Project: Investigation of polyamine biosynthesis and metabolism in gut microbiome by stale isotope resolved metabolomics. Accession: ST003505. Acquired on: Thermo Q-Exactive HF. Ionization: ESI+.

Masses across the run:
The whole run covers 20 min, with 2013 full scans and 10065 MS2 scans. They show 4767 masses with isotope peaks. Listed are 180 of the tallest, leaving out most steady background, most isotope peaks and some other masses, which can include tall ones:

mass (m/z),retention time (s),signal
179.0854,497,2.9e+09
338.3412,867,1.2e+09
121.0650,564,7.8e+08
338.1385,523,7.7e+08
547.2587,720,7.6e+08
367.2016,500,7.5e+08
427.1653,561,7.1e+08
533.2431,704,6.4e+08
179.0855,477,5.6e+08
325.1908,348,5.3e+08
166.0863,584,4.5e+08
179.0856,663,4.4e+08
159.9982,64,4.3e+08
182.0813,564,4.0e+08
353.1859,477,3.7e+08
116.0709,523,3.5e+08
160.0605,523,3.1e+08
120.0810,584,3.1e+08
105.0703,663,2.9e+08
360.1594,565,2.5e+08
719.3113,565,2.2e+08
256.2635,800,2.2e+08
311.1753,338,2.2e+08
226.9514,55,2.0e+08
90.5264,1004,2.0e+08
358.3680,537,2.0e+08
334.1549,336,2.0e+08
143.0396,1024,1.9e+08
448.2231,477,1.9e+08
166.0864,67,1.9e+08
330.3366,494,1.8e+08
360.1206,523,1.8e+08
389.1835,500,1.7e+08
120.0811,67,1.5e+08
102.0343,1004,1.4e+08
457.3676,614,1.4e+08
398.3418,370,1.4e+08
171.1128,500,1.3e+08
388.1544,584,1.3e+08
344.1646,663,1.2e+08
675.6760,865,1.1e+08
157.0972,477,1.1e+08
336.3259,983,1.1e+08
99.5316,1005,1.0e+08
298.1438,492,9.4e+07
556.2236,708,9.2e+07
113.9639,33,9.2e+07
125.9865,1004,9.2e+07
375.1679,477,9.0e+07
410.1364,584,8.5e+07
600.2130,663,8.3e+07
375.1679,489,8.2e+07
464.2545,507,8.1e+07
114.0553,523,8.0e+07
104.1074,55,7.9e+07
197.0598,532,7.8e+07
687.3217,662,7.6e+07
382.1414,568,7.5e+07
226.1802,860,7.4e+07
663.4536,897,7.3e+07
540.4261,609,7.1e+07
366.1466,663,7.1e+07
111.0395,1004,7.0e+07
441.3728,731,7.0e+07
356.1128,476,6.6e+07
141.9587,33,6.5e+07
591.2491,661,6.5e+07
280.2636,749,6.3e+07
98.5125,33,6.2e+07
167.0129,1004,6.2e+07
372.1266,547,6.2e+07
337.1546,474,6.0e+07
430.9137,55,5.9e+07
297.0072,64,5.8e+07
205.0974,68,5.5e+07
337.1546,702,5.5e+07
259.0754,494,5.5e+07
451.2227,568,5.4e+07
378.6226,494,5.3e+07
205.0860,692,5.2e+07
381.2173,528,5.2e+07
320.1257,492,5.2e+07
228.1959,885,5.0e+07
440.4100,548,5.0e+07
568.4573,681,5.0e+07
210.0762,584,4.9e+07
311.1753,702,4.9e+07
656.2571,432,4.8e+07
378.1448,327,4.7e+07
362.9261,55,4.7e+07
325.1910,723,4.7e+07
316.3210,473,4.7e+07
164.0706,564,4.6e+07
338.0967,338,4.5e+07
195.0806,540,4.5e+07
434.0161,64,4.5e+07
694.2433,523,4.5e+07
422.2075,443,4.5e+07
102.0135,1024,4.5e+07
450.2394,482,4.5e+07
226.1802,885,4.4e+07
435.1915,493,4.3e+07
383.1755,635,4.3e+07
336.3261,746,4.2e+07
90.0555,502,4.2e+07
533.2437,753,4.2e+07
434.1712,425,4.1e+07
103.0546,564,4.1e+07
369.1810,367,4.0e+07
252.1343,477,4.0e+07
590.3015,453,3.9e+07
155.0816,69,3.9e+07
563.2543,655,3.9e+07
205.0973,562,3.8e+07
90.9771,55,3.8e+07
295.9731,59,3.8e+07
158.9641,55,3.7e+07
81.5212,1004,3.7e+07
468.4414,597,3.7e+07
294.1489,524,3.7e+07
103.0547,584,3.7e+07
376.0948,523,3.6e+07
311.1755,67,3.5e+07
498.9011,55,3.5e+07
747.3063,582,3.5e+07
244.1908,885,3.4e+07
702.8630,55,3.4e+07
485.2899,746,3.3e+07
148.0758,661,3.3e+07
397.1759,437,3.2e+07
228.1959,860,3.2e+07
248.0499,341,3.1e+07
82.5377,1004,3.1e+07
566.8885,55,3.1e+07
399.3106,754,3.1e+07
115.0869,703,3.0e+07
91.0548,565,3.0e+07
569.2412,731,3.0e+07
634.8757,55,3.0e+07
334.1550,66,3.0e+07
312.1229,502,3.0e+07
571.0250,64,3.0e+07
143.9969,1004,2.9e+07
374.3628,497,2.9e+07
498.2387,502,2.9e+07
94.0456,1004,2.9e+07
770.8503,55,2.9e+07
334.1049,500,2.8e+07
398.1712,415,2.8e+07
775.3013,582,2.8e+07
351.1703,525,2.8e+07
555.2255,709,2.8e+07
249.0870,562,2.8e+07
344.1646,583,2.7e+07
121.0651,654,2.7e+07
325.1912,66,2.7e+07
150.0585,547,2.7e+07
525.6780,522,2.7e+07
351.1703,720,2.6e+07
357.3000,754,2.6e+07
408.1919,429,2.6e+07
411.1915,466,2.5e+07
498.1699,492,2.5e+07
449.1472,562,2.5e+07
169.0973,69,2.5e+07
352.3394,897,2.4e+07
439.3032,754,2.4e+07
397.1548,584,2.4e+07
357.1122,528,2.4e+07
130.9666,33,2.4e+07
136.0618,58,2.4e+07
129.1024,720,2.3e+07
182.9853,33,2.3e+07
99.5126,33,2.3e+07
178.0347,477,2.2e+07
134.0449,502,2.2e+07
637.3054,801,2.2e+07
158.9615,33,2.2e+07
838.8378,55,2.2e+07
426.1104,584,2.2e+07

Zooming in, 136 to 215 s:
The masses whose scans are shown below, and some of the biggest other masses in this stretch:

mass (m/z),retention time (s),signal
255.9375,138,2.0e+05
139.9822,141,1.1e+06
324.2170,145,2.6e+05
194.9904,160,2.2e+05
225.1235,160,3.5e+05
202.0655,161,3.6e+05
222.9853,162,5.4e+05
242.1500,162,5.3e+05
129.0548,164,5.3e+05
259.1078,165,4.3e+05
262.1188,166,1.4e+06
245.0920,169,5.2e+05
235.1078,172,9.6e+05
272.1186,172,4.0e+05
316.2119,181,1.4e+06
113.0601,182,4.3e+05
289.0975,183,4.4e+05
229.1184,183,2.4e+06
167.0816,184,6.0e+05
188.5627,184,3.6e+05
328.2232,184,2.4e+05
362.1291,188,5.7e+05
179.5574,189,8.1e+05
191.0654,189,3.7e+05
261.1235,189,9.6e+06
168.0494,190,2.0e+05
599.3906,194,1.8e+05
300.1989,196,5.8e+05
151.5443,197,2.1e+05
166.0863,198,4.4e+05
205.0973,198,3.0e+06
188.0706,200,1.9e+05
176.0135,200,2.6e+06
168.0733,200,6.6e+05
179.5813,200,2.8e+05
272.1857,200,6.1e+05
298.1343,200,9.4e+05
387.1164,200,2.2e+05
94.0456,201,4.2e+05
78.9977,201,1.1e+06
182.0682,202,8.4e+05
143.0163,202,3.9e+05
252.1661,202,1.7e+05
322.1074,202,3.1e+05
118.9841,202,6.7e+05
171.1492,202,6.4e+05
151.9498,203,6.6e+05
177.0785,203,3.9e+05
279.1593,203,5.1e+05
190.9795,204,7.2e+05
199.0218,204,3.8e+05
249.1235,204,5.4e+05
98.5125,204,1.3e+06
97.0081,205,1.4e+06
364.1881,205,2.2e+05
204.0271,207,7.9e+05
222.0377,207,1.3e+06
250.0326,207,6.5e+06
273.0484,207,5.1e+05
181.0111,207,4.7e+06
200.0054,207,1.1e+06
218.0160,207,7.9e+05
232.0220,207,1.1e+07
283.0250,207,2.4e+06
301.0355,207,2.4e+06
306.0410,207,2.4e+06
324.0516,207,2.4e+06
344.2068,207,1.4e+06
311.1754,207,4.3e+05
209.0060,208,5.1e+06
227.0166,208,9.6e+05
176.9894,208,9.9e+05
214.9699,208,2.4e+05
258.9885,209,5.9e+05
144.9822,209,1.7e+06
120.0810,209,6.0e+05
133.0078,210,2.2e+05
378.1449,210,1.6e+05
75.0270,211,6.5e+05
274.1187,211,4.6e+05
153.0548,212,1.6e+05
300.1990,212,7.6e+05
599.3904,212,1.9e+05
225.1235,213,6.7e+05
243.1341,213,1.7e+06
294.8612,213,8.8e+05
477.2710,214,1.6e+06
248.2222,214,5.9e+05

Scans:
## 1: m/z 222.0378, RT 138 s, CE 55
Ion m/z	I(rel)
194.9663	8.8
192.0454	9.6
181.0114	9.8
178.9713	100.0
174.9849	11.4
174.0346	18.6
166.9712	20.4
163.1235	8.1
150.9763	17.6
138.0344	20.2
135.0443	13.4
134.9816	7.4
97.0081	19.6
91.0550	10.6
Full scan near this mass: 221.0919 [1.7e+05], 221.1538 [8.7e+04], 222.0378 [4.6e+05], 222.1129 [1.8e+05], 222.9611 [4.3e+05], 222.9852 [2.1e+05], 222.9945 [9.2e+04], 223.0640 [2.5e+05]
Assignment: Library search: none. No confident formula. Precursor loses CH4S to 174.0346.

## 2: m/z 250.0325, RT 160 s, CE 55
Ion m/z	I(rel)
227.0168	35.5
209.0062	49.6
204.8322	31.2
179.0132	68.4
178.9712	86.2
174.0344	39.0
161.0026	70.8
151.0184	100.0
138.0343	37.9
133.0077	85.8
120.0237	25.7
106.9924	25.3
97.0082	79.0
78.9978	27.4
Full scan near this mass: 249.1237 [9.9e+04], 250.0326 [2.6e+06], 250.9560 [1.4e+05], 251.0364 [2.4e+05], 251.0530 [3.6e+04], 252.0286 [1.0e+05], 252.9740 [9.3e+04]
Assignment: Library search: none. No confident formula.

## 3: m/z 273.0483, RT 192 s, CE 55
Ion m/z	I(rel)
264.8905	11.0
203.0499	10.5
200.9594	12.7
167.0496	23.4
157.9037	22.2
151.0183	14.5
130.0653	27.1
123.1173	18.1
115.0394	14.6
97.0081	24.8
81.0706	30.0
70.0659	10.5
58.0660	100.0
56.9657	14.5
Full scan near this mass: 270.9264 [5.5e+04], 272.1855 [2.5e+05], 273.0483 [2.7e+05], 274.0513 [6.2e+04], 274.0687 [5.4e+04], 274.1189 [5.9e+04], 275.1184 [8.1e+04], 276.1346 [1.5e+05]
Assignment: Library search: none. No confident formula. Small ions: 115.0394 C5H7O3+, 70.0659 C4H8N+.

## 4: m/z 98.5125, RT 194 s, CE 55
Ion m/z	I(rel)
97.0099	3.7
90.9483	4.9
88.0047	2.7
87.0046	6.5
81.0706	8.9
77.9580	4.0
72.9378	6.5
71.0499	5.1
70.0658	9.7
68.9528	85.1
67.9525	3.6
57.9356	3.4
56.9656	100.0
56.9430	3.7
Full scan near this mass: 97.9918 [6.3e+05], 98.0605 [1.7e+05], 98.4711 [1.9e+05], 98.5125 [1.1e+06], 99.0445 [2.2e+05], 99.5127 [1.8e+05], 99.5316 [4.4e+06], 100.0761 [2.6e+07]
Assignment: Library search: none. No confident formula. The spectrum may be mixed.

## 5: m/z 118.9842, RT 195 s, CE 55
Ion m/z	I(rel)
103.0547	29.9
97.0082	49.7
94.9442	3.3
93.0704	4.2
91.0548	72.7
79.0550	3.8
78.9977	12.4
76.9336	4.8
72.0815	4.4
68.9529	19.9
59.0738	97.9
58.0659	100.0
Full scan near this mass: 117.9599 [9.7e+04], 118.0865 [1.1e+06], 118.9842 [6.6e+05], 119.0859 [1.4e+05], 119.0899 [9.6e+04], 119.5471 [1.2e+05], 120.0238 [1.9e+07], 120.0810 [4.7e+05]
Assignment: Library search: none. No confident formula.

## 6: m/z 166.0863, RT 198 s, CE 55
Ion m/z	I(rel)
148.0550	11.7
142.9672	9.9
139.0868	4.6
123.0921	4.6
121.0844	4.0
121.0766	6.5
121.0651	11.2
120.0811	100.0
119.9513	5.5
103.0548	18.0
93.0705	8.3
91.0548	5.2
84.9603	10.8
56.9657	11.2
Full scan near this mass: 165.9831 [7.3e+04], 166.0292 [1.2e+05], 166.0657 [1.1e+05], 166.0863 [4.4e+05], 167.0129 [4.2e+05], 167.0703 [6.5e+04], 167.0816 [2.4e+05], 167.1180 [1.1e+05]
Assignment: Ion formula C9H12NO2+; adduct and structure open. Confidence 1.00.
Structure candidates for C9H11NO2 [M+H]+, most likely first: Phenylalanine, NC(Cc1ccccc1)C(=O)O (0.15); something else (0.85)
Peak formulas, by exact mass: m/z 121.0651 C8H9O+ (loss of CH3NO); m/z 120.0811 C8H10N+ (loss of CH2O2); m/z 103.0548 C8H7+ (loss of CH5NO2); m/z 93.0705 C7H9+ (loss of C2H3NO2); m/z 91.0548 C7H7+ (loss of C2H5NO2)

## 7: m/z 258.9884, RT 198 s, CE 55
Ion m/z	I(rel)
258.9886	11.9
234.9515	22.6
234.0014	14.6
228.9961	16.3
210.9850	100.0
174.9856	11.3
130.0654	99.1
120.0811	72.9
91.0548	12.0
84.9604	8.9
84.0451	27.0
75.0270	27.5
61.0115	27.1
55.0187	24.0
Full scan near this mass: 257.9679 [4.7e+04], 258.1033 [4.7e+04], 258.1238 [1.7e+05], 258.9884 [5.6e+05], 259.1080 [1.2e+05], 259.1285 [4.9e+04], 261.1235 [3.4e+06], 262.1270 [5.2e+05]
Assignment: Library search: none. No confident formula. Precursor loses CH4S to 210.9850.

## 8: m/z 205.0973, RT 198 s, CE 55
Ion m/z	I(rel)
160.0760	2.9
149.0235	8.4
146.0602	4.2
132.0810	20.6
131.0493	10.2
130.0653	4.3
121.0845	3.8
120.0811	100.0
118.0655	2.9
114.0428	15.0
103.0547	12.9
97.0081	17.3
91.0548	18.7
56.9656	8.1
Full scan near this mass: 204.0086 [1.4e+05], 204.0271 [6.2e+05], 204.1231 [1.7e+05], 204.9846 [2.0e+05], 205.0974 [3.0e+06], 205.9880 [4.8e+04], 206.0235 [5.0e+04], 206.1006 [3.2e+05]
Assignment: Tentatively O=C1CNC(=O)C(Cc2ccccc2)N1 or a related isomer (C11H12N2O2, [M+H]+). Confidence 0.54. Likely class: Carboxylic acids and derivatives.
Peak formulas, by exact mass: m/z 146.0602 C9H8NO+ (loss of C2H5NO); m/z 132.0810 C9H10N+ (loss of C2H3NO2); m/z 131.0493 C9H7O+ (loss of C2H6N2O); m/z 130.0653 C9H8N+ (loss of C2H5NO2); m/z 120.0811 C8H10N+ (loss of C3H3NO2); m/z 103.0547 C8H7+; m/z 91.0548 C7H7+

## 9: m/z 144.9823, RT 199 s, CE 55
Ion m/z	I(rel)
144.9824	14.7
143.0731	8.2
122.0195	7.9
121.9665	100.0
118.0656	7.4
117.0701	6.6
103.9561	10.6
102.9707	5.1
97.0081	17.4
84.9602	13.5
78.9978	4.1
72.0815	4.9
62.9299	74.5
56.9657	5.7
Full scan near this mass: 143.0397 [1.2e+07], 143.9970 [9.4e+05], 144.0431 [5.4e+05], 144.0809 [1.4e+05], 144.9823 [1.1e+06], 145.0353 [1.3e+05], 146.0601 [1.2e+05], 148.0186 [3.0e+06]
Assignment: Reads as inorganic or metal-containing ion. Confidence 0.80.

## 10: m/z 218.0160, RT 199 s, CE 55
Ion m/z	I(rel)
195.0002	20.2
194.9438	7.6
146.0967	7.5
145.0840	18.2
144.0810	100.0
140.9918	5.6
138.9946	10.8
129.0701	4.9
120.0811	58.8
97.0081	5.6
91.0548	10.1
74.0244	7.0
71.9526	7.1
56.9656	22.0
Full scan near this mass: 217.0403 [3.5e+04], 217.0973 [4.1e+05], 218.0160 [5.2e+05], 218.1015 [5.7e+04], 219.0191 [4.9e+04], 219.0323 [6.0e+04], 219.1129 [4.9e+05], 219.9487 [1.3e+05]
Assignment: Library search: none. No confident formula.

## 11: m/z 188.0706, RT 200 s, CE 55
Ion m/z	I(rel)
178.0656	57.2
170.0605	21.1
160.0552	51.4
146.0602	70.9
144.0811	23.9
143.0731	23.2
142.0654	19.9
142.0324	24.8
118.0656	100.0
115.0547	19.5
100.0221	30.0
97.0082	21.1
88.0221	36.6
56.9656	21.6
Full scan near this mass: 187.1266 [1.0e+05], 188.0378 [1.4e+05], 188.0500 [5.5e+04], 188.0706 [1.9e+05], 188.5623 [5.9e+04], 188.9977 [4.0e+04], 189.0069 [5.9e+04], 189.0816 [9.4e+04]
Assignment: Ion formula C11H10NO2+; adduct and structure open. Much of the strong signal is not assigned to this ion. The spectrum may be mixed.

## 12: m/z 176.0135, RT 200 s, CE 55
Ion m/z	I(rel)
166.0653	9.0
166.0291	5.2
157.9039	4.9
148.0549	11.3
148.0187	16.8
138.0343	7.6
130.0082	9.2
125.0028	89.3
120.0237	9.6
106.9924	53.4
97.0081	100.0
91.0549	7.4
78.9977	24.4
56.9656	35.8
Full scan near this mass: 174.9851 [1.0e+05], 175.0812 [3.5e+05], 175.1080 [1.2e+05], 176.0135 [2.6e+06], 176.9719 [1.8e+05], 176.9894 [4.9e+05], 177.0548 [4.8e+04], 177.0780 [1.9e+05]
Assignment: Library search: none. No confident formula. Precursor loses CO to 148.0187.

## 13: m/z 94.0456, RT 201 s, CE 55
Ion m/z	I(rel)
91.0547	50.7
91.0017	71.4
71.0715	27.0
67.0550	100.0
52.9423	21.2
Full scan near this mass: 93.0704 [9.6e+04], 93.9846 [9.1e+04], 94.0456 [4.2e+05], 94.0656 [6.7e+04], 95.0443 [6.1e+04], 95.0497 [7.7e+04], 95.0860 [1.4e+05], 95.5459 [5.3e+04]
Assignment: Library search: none. No confident formula.

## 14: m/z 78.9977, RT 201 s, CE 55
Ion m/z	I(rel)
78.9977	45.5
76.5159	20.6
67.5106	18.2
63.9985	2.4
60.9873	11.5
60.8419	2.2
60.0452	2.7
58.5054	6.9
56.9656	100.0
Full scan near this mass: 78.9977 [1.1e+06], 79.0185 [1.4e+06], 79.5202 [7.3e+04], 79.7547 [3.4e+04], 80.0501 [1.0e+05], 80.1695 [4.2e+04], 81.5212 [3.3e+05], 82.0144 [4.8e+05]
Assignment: Reads as inorganic or metal-containing ion. Confidence 0.80. The spectrum may be mixed.

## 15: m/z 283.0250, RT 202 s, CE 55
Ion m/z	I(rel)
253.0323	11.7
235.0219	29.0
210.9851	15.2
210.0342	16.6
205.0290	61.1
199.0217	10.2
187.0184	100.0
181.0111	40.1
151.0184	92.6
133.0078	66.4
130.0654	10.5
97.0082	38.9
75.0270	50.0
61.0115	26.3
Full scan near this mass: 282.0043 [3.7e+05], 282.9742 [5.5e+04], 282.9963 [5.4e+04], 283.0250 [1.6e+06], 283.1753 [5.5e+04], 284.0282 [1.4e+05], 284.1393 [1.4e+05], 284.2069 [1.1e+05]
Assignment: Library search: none. No confident formula. Precursor loses CH4S to 235.0219.

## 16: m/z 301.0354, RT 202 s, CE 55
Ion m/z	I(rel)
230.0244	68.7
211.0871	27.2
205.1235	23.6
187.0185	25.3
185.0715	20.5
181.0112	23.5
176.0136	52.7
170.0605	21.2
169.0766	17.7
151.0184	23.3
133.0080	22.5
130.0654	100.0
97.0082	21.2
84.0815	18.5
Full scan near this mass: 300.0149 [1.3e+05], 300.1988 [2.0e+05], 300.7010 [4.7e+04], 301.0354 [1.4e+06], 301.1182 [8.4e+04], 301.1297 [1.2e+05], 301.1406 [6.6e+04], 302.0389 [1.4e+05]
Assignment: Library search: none. No confident formula. Small ions: 84.0815 C5H10N+.

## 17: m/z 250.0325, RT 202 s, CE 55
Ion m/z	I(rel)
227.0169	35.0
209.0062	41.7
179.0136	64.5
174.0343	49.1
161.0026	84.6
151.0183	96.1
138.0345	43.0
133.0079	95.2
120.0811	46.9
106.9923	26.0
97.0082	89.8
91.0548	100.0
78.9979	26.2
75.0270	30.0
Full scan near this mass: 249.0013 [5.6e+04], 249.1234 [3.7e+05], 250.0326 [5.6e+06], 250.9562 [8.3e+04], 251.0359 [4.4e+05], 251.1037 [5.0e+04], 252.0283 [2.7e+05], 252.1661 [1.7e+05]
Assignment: Reads as inorganic or metal-containing ion. A better scan would help confirm this. Confidence 0.78.

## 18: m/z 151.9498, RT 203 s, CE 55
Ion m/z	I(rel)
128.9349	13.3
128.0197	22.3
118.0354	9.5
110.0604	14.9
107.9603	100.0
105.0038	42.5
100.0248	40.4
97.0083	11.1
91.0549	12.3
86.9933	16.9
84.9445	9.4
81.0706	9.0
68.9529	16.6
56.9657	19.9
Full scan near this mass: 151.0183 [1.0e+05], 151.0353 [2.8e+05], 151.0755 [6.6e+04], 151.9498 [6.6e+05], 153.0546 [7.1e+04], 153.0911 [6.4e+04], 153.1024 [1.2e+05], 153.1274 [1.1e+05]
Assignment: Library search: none. No confident formula. Precursor loses CO2 to 107.9603.

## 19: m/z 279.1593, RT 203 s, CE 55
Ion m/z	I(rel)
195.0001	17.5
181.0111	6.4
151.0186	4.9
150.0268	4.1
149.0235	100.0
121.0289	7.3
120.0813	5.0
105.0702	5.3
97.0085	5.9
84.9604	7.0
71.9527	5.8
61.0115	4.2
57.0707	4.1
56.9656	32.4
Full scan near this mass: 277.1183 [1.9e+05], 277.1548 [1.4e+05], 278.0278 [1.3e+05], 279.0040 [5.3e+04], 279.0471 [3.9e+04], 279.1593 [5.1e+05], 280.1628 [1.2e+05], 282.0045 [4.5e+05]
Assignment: Ion C16H23O4+, likely [M+H]+ of C16H22O4; structure open. Confidence 0.81.
Structure candidates for C16H22O4 [M+H]+, most likely first: Dibutyl phthalate, CCCCOC(=O)c1ccccc1C(=O)OCCCC (0.39); Octyl hydrogen phthalate, CCCCCCCCOC(=O)c1ccccc1C(=O)O (0.11); Diisobutyl phthalate, CC(C)COC(=O)c1ccccc1C(=O)OCC(C)C (0.11); 2-Methyl butyl propyl phthalate, CCCOC(=O)c1ccccc1C(=O)OCC(C)CC (0.04); Butyl isobutyl phthalate, CCCCOC(=O)c1ccccc1C(=O)OCC(C)C (0.04); something else (0.31)
Peak formulas, by exact mass: m/z 149.0235 C8H5O3+; m/z 121.0289 C7H5O2+; m/z 105.0702 C8H9+; m/z 57.0707 C4H9+

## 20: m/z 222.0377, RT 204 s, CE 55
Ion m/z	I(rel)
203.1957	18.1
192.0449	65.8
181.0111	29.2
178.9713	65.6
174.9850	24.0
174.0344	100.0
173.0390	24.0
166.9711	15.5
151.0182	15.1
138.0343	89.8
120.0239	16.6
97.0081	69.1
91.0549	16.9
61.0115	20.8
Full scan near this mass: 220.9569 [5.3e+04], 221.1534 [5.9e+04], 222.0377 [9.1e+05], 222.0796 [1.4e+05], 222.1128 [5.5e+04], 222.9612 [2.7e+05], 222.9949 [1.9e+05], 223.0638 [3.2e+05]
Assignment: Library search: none. No confident formula. Precursor loses CH4S to 174.0344.

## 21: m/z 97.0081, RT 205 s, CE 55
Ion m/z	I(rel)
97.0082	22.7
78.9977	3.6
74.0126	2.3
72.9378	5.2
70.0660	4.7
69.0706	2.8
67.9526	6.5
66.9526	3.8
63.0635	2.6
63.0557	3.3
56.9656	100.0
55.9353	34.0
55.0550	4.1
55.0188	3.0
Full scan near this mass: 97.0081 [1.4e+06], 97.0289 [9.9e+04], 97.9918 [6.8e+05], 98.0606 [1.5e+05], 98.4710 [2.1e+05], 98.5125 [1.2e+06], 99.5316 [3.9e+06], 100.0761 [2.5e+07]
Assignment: Reads as inorganic or metal-containing ion. Confidence 0.80.

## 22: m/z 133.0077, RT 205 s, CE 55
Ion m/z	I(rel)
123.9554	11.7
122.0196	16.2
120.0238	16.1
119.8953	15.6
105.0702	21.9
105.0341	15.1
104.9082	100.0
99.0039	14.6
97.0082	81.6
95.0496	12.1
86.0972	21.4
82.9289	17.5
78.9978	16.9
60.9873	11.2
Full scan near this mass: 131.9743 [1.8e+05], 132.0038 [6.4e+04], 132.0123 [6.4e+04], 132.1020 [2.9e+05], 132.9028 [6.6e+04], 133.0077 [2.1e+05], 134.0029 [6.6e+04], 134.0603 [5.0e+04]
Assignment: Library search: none. No confident formula.

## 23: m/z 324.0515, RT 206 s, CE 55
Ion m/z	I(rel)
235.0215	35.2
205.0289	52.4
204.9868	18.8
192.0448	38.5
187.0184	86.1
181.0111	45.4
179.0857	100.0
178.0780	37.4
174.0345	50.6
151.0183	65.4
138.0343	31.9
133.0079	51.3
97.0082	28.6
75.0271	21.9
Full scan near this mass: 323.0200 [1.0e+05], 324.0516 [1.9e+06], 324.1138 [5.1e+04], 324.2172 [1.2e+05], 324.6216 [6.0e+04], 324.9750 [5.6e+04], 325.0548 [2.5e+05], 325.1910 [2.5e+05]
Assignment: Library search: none. No confident formula.

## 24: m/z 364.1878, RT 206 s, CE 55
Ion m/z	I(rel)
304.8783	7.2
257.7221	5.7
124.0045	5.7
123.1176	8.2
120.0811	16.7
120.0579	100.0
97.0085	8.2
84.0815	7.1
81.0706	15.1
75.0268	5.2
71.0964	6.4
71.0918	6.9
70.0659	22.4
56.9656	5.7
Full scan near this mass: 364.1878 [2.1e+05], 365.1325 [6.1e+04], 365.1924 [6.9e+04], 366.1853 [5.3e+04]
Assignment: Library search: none. No confident formula. Small ions: 123.1176 C9H15+, 120.0811 C8H10N+, 84.0815 C5H10N+, 81.0706 C6H9+, 70.0659 C4H8N+.

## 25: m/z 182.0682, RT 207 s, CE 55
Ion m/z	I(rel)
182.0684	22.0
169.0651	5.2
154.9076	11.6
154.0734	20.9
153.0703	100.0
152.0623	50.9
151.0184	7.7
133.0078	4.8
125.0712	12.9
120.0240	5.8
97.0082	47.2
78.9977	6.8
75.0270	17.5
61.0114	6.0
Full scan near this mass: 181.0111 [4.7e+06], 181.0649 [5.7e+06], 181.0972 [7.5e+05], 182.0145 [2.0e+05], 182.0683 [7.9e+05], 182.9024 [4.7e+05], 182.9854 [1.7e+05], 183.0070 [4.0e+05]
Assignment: Ion formula C13H9O+; adduct and structure open. The selected precursor is its M+1 isotope peak. Confidence 0.90.

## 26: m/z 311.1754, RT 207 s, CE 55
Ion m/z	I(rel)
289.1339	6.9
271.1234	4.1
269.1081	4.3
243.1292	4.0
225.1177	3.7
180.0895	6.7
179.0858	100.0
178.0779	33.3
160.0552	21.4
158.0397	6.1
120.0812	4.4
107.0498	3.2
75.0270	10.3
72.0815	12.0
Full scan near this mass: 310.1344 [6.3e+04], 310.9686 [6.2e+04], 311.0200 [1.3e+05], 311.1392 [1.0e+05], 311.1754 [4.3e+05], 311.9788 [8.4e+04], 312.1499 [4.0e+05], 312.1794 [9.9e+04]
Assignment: Tentatively NCCCCNC(=O)OCC1c2ccccc2-c2ccccc21 (C19H22N2O2, [M+H]+). Confidence 0.63.
Structure candidates for C19H22N2O2 [M+H]+, most likely first: NCCCCNC(=O)OCC1c2ccccc2-c2ccccc21 (0.63); something else (0.37)
Peak formulas, by exact mass: m/z 179.0858 C14H11+; m/z 178.0779 C14H10+•; m/z 120.0812 C8H10N+; m/z 72.0815 C4H10N+

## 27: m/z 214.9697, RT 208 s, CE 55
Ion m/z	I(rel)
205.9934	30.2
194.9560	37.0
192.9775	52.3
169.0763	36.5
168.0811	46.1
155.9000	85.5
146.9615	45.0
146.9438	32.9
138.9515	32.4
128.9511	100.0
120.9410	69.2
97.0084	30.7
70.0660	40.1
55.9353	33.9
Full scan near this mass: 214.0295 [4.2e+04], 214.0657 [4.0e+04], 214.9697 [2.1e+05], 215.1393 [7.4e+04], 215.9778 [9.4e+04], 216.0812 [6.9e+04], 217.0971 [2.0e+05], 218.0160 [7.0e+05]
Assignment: Reads as inorganic or metal-containing ion. Confidence 0.80.

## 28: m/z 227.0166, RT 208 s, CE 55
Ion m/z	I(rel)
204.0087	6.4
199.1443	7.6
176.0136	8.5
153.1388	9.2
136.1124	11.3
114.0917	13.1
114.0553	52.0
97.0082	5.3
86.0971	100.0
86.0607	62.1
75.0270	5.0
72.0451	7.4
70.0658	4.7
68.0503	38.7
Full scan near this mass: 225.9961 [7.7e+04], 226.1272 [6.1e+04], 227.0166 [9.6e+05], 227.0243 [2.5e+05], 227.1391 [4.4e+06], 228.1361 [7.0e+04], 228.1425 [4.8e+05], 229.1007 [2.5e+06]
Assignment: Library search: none. No confident formula. The spectrum may be mixed.

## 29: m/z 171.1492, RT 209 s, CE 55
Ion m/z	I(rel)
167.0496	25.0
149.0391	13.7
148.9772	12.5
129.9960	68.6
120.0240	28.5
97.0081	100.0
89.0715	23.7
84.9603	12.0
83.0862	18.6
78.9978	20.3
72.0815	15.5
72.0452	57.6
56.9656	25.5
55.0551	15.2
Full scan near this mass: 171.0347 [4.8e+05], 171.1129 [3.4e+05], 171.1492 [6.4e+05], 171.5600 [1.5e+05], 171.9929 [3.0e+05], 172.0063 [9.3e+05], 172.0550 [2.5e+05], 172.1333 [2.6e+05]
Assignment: Best ion formula, uncertain: C9H19N2O+. This spectrum alone may not be enough to confirm it. Much of the strong signal is not assigned to this ion. The spectrum may be mixed.

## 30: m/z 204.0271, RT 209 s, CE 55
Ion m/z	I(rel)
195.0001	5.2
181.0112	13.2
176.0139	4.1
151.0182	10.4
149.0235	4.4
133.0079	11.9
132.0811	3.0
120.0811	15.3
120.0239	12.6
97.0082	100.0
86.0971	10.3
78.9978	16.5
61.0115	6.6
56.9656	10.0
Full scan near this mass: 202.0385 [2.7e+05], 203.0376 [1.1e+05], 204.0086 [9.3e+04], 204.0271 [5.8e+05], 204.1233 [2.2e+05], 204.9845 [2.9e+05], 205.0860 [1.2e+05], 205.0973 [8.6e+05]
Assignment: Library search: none. No confident formula.

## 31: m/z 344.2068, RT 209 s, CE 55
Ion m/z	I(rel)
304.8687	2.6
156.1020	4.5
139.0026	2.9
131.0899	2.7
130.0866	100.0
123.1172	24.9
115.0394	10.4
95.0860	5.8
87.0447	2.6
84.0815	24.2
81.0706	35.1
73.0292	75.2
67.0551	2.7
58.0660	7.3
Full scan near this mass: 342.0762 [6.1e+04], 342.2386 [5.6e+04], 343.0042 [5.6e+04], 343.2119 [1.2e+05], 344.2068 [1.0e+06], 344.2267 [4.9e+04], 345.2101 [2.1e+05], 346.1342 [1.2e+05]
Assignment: Ion C17H30NO6+, likely [M+H]+ of C17H29NO6; structure open. Confidence 0.71.
Peak formulas, by exact mass: m/z 156.1020 C8H14NO2+; m/z 130.0866 C6H12NO2+; m/z 123.1172 C9H15+; m/z 115.0394 C5H7O3+; m/z 95.0860 C7H11+; m/z 84.0815 C5H10N+; m/z 81.0706 C6H9+; m/z 73.0292 C3H5O2+; m/z 58.0660 C3H8N+

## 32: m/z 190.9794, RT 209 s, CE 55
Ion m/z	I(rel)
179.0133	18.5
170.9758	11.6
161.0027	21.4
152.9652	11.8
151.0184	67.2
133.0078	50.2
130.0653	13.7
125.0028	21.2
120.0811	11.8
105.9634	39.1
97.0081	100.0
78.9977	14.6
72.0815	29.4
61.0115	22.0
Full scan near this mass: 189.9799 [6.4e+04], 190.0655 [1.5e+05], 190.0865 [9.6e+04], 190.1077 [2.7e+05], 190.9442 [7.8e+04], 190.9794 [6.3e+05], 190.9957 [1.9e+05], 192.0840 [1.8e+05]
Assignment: Reads as inorganic or metal-containing ion. A better scan would help confirm this. Confidence 0.78.

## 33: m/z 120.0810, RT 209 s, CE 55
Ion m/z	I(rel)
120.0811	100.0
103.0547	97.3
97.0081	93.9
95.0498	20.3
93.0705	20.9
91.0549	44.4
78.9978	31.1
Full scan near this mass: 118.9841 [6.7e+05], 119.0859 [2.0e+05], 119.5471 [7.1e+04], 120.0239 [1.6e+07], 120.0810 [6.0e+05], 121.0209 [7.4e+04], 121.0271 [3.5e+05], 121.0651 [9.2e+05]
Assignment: Ion formula C8H10N+; adduct and structure open. Confidence 1.00.
Peak formulas, by exact mass: m/z 120.0811 C8H10N+ (precursor); m/z 103.0547 C8H7+ (loss of NH3); m/z 93.0705 C7H9+ (loss of HCN); m/z 91.0549 C7H7+ (loss of CH3N)

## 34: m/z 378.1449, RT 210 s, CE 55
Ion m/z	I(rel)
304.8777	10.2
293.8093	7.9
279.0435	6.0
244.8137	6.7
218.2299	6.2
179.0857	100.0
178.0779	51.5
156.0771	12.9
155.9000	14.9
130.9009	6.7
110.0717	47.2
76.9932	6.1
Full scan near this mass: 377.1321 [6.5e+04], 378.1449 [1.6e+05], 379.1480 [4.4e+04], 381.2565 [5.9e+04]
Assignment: Ion C21H20N3O4+, likely [M+H]+ of C21H19N3O4; structure open. Confidence 0.93.
Structure candidates for C21H19N3O4 [M+H]+, most likely first: O=C(NC(Cc1cnc[nH]1)C(=O)O)OCC1c2ccccc2-c2ccccc21 (0.53); NC(Cc1cnc[nH]1)(C(=O)O)C(=O)OCC1c2ccccc2-c2ccccc21 (0.04); O=C(NC(Cc1ccn[nH]1)C(=O)O)OCC1c2ccccc2-c2ccccc21 (0.04); O=C(NC(Cn1cccn1)C(=O)O)OCC1c2ccccc2-c2ccccc21 (0.03); something else (0.36)
Peak formulas, by exact mass: m/z 179.0857 C14H11+; m/z 178.0779 C14H10+•; m/z 156.0771 C6H10N3O2+; m/z 110.0717 C5H8N3+

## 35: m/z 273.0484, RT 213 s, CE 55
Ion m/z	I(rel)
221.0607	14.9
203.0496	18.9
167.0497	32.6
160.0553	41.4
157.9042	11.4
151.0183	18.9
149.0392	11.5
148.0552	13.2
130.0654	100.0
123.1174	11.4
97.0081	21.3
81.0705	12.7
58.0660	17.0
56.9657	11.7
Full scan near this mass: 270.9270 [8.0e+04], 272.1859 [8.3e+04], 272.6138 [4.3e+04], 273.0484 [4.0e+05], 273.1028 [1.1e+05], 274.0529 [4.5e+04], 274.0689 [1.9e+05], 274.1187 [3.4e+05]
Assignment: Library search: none. No confident formula.

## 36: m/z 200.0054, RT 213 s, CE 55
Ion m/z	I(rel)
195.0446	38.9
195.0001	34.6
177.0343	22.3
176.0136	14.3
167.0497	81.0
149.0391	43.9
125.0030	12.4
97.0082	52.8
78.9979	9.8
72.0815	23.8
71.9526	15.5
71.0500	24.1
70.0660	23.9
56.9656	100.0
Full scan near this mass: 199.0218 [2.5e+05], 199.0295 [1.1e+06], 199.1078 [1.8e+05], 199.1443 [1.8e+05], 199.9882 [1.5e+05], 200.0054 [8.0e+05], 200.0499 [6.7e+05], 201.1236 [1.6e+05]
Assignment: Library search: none. No confident formula. The spectrum may be mixed.

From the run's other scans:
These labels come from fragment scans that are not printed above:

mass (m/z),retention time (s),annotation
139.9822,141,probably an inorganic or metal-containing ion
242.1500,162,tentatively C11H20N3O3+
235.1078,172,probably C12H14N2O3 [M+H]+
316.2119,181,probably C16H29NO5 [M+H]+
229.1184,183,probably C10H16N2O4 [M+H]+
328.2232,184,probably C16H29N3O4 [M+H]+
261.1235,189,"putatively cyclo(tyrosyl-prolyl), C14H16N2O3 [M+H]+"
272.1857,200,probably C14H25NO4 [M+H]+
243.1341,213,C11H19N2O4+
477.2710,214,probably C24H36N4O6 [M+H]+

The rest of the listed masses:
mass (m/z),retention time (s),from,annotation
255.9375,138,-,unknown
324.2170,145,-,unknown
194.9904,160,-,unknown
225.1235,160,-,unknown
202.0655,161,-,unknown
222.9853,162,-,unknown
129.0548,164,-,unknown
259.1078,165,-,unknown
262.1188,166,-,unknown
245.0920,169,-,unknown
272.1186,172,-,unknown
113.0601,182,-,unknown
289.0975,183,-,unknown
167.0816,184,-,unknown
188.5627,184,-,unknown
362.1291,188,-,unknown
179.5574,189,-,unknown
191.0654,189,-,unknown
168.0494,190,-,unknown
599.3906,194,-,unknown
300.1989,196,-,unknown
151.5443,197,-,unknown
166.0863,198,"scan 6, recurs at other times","C9H12NO2+ (perhaps background, or a peak's tail)"
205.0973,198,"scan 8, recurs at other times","tentatively O=C1CNC(=O)C(Cc2ccccc2)N1 or an isomer, C11H12N2O2 [M+H]+ (perhaps background, or a peak's tail)"
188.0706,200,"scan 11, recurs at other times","probably C11H10NO2+ (the spectrum may be mixed) (perhaps background, or a peak's tail)"
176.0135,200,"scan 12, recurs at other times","unknown (perhaps background, or a peak's tail)"
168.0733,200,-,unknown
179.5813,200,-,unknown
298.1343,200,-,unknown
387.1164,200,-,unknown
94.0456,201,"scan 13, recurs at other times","unknown (perhaps background, or a peak's tail)"
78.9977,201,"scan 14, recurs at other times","probably an inorganic or metal-containing ion (perhaps background, or a peak's tail)"
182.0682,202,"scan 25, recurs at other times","perhaps an isotope peak of C13H9O+ (perhaps background, or a peak's tail)"
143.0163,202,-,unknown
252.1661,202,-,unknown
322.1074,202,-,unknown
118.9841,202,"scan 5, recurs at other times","unknown (perhaps background, or a peak's tail)"
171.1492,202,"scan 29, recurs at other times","tentatively C9H19N2O+ (the spectrum may be mixed) (perhaps background, or a peak's tail)"
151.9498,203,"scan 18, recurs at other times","unknown (perhaps background, or a peak's tail)"
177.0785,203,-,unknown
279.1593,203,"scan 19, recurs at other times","probably C16H22O4 [M+H]+ (perhaps background, or a peak's tail)"
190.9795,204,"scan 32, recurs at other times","probably an inorganic or metal-containing ion (perhaps background, or a peak's tail)"
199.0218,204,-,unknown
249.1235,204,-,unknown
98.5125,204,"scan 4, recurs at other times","unknown (perhaps background, or a peak's tail)"
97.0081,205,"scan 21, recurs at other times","probably an inorganic or metal-containing ion (perhaps background, or a peak's tail)"
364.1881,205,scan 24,unknown
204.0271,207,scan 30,unknown
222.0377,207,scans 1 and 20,unknown
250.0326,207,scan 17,probably an inorganic or metal-containing ion
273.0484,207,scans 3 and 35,unknown
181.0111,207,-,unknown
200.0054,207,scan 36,unknown
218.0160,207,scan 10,unknown
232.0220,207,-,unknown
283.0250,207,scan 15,unknown
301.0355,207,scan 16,unknown
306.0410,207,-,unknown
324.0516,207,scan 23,unknown
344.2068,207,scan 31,probably C17H29NO6 [M+H]+
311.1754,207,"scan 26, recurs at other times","tentatively NCCCCNC(=O)OCC1c2ccccc2-c2ccccc21, C19H22N2O2 [M+H]+ (perhaps background, or a peak's tail)"
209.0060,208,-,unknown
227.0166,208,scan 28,unknown
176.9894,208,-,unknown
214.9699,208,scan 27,probably an inorganic or metal-containing ion
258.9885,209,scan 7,unknown
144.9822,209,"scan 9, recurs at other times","probably an inorganic or metal-containing ion (perhaps background, or a peak's tail)"
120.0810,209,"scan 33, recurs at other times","C8H10N+ (perhaps background, or a peak's tail)"
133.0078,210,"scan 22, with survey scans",probably an isotope peak of 131.0115
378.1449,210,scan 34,probably C21H19N3O4 [M+H]+
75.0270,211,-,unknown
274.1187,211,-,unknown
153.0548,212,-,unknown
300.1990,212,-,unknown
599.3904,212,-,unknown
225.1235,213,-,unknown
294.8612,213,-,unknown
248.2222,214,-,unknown